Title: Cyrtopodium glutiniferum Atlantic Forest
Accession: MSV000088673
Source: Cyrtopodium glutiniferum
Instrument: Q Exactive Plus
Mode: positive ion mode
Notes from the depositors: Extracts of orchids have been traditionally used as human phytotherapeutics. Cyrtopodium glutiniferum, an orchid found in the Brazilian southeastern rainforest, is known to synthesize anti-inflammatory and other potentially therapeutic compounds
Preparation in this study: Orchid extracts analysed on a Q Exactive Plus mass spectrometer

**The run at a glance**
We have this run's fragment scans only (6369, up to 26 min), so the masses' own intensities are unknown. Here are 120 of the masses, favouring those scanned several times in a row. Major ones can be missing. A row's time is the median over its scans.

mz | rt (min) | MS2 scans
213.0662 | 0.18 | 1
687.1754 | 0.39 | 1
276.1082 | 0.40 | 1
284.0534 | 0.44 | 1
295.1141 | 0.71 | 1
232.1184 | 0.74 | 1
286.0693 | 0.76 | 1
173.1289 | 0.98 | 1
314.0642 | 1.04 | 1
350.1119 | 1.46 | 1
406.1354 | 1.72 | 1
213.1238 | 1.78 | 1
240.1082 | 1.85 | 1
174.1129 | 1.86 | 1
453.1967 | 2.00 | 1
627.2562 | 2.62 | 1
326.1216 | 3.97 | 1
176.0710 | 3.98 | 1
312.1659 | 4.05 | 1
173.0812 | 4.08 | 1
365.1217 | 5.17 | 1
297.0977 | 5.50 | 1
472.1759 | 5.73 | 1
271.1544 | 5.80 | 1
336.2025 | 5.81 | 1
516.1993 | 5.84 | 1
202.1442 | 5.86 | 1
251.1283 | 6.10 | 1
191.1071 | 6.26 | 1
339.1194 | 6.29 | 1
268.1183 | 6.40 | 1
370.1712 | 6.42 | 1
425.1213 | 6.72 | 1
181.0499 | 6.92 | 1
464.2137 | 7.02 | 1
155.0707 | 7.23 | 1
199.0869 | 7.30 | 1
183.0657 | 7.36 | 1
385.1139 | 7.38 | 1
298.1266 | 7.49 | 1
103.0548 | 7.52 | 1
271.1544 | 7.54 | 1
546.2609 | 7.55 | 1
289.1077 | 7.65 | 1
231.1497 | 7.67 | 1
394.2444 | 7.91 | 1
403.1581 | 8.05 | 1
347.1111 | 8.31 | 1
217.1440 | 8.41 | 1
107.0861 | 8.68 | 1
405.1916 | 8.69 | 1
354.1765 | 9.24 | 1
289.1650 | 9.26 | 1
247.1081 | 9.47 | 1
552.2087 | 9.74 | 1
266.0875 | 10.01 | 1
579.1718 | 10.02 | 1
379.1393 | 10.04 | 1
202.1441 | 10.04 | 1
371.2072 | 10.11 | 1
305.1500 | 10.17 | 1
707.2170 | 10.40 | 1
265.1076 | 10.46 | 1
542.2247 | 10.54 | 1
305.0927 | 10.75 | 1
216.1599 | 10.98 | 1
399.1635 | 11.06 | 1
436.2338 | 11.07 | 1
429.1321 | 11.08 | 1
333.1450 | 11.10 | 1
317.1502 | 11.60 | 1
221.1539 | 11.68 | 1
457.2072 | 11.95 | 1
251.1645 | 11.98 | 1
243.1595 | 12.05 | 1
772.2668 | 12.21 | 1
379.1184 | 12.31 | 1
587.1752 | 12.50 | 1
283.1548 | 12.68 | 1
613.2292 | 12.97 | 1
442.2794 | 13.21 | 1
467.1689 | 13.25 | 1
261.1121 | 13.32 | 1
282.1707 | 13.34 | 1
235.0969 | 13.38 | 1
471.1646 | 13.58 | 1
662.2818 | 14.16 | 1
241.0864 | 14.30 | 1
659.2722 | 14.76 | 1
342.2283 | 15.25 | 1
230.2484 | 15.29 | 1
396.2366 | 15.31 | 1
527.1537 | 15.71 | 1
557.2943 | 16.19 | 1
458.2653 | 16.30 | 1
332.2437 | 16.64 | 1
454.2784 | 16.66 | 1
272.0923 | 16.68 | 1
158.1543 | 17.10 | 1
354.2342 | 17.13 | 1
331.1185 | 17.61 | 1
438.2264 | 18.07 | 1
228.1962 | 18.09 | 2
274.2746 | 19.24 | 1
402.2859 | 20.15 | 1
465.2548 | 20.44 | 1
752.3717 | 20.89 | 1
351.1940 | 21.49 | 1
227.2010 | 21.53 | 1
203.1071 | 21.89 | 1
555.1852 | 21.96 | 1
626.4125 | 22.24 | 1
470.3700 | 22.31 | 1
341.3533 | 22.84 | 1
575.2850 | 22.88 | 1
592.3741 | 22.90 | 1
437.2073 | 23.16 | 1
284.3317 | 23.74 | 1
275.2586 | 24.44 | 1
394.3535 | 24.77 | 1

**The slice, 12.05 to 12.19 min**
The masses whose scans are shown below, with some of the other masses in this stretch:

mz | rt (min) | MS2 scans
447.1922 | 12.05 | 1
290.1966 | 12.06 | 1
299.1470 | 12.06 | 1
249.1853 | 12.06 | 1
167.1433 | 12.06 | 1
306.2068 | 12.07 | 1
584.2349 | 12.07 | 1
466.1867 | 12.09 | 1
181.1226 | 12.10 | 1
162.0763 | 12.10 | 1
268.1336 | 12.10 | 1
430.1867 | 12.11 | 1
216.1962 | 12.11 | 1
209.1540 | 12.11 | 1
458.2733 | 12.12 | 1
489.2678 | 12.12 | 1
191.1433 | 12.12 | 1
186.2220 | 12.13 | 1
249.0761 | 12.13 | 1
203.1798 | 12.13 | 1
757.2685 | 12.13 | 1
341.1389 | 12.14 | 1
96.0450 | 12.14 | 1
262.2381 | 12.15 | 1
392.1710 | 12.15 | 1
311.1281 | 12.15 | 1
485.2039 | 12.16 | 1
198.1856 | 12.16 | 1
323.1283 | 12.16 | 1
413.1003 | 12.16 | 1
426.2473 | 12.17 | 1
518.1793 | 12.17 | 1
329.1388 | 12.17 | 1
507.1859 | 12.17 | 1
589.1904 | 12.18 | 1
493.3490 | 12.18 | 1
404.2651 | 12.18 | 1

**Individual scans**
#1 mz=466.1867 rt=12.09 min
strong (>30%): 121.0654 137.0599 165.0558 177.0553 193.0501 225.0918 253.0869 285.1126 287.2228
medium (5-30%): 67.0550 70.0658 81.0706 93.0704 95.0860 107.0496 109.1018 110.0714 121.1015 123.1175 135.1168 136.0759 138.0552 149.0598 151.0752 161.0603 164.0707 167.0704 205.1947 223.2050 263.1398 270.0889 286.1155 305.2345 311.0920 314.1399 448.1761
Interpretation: Ion C26H28NO7+, likely [M+H]+ of C26H27NO7; structure open. Estimated probability 0.83.

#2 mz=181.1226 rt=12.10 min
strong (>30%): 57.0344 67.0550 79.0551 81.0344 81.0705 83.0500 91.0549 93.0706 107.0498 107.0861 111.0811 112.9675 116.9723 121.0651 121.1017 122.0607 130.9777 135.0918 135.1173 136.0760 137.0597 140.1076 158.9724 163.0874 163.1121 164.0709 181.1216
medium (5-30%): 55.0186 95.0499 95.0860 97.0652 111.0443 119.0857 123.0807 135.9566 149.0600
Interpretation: Precursor loses H2O to 163.1121, CH2O2 to 135.1173, C2H4O2 to 121.1017. By mass alone: 136.0760 C8H10NO+, 121.1017 C9H13+, 111.0811 C7H11O+, 107.0498 C7H7O+, 93.0706 C7H9+. Possible markers: 136.0760 (tyrosine immonium). Formula: undetermined. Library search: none.

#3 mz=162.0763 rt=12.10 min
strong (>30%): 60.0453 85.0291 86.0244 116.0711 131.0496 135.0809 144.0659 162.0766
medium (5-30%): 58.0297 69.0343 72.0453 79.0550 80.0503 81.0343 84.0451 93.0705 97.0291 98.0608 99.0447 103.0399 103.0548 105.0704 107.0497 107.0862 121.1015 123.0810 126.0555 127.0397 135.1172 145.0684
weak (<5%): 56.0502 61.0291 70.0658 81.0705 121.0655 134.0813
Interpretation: Composition C6H12NO4+; not identified further. Estimated probability 1.00.

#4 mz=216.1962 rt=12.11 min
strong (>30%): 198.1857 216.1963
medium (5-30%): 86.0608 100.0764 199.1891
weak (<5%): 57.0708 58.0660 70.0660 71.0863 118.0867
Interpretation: Ion C12H26NO2+, likely [M+H]+ of C12H25NO2; structure open. Estimated probability 0.97.

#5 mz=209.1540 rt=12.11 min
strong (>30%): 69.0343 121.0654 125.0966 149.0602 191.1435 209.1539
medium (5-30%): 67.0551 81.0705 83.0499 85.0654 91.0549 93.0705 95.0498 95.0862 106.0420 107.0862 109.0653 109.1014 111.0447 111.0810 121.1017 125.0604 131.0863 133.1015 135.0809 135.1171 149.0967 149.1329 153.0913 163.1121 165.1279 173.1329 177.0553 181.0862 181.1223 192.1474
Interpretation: Ion C13H21O2+, likely [M+H]+ of C13H20O2; structure open. Estimated probability 0.90.

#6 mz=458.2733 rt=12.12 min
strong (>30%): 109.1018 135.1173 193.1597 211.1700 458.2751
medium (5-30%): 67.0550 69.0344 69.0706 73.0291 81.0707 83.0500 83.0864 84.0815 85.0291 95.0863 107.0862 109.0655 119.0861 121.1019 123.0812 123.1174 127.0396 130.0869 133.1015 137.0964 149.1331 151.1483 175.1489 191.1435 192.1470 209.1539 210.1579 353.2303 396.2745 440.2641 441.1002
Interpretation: Ion C21H41NNaO8+, likely [M+Na]+ of C21H41NO8; structure open. A better scan would help confirm this. Estimated probability 0.87.

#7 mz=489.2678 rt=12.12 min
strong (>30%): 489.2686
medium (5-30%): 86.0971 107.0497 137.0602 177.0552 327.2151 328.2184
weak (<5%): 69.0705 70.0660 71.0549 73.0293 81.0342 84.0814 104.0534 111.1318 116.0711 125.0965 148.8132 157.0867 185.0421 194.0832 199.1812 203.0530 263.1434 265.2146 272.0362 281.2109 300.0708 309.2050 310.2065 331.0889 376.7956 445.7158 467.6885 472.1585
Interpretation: Precursor loses C6H10O5 to 327.2151, C6H12O6 to 309.2050. By mass alone: 107.0497 C7H7O+, 86.0971 C5H12N+. Possible markers: 86.0971 (leucine or isoleucine immonium). Formula: undetermined. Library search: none.

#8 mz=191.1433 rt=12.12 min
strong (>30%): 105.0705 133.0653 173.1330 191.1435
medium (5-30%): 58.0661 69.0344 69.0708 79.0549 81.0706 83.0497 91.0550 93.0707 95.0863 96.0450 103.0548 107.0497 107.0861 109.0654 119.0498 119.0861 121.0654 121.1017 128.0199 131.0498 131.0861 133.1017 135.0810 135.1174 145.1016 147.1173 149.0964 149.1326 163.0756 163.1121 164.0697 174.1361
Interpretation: Composition C13H19O+; not identified further. Estimated probability 1.00.

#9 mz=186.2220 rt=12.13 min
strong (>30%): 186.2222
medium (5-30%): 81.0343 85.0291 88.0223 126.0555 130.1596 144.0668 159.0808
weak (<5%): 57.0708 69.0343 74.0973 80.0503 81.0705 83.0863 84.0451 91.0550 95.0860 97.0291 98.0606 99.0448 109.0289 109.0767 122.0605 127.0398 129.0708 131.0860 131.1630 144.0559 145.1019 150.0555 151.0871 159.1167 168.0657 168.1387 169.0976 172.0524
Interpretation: Precursor loses C4H8 to 130.1596. Tentative composition C12H28N+.

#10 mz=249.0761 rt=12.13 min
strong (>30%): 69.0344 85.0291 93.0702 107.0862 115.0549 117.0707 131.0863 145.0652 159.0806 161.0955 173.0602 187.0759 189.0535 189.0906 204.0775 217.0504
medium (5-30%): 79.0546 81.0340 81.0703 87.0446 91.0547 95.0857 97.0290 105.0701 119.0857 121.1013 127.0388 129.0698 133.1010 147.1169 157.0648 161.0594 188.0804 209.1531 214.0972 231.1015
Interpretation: Composition C13H13O5+; not identified further. Estimated probability 0.96.

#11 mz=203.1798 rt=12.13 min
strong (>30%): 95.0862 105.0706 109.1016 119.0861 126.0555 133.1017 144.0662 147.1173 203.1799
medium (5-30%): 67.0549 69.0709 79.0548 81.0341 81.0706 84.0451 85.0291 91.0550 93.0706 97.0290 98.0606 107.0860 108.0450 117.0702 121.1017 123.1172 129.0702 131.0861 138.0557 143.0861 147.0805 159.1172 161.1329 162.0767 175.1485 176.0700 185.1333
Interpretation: Precursor loses C2H4 to 175.1485, C3H6 to 161.1329, C4H8 to 147.1173. By mass alone: 147.1173 C11H15+, 133.1017 C10H13+, 119.0861 C9H11+, 105.0706 C8H9+, 95.0862 C7H11+. Formula: undetermined. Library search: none.

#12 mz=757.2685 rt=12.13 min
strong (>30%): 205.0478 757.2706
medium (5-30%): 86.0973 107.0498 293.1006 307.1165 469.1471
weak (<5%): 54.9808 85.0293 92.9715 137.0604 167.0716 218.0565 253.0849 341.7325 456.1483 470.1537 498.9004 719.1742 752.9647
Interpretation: By mass alone: 167.0716 C9H11O3+, 137.0604 C8H9O2+, 107.0498 C7H7O+, 86.0973 C5H12N+, 85.0293 C4H5O2+. Possible markers: 86.0973 (leucine or isoleucine immonium). Formula: undetermined. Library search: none.

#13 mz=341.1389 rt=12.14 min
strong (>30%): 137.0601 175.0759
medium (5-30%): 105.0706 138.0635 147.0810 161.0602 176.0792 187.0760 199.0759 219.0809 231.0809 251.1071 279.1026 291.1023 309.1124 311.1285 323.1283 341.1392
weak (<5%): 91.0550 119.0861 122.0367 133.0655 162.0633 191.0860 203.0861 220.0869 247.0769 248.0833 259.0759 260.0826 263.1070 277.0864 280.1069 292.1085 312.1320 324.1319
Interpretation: Composition C20H21O5+; not identified further. Estimated probability 1.00.

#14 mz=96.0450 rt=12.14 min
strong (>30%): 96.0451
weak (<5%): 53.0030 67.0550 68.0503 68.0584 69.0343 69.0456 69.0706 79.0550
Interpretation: Precursor loses HCN to 69.0343, CO to 68.0503. By mass alone: 69.0343 C4H5O+. Formula: undetermined. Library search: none.

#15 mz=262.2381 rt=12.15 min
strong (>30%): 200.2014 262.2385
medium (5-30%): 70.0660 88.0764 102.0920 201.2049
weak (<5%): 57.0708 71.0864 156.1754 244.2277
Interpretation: Composition C14H32NO3+; not identified further. Estimated probability 1.00. Class: Organonitrogen compounds.

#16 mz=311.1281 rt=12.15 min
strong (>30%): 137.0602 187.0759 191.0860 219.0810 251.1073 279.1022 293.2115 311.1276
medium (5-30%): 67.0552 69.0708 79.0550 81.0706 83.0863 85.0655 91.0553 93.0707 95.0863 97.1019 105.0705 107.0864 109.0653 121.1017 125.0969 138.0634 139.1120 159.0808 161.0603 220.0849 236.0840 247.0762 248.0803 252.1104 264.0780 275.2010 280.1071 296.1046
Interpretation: Precursor loses CH4O to 279.1022, C2H4O2 to 251.1073. By mass alone: 105.0705 C8H9+, 95.0863 C7H11+, 93.0707 C7H9+, 85.0655 C5H9O+, 81.0706 C6H9+. Tentative formulas, best first: C19H19O4+, score 0.84. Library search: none.

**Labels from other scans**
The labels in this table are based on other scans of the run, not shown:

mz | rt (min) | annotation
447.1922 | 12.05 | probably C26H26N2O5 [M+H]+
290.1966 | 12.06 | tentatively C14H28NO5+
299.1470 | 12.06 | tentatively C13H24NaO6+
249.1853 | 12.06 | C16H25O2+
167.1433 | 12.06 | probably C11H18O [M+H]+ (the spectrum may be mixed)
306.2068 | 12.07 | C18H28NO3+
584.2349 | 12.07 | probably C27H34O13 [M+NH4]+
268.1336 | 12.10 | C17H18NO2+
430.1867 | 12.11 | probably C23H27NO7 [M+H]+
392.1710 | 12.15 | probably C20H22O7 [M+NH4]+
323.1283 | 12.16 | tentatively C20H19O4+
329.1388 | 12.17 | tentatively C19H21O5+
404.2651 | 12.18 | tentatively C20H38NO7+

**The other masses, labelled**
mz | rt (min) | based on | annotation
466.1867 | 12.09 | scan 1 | probably C26H27NO7 [M+H]+
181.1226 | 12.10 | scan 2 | no label
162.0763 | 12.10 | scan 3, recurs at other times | C6H12NO4+ (perhaps background, or a peak's tail)
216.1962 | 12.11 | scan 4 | probably C12H25NO2 [M+H]+
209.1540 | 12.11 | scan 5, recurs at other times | probably C13H20O2 [M+H]+ (perhaps background, or a peak's tail)
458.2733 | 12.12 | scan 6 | probably C21H41NO8 [M+Na]+
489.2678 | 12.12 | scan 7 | no label
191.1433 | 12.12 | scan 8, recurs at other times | C13H19O+ (perhaps background, or a peak's tail)
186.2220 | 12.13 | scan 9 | tentatively C12H28N+
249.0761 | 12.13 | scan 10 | C13H13O5+
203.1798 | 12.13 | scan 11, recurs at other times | no label (perhaps background, or a peak's tail)
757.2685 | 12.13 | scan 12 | no label
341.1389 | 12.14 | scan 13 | C20H21O5+
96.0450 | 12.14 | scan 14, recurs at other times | no label (perhaps background, or a peak's tail)
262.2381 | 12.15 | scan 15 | C14H32NO3+
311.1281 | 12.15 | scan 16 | no label
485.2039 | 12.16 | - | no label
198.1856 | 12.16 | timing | probably [M+H-H2O]+ of the molecule that gives 216.1962 (C12H25NO2)
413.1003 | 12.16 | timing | probably [M+K]+ of the molecule that gives 392.1710 (C20H22O7)
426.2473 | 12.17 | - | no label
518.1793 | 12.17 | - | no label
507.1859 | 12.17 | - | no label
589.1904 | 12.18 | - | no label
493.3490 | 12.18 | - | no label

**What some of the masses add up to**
- At 12.11 min, 2 masses probably come from one molecule, C12H25NO2: 216.1962 [M+H]+ and 198.1856 [M+H-H2O]+.
- At 12.15 min, 2 masses probably come from one molecule, C20H22O7: 392.1710 [M+NH4]+ and 413.1003 [M+K]+.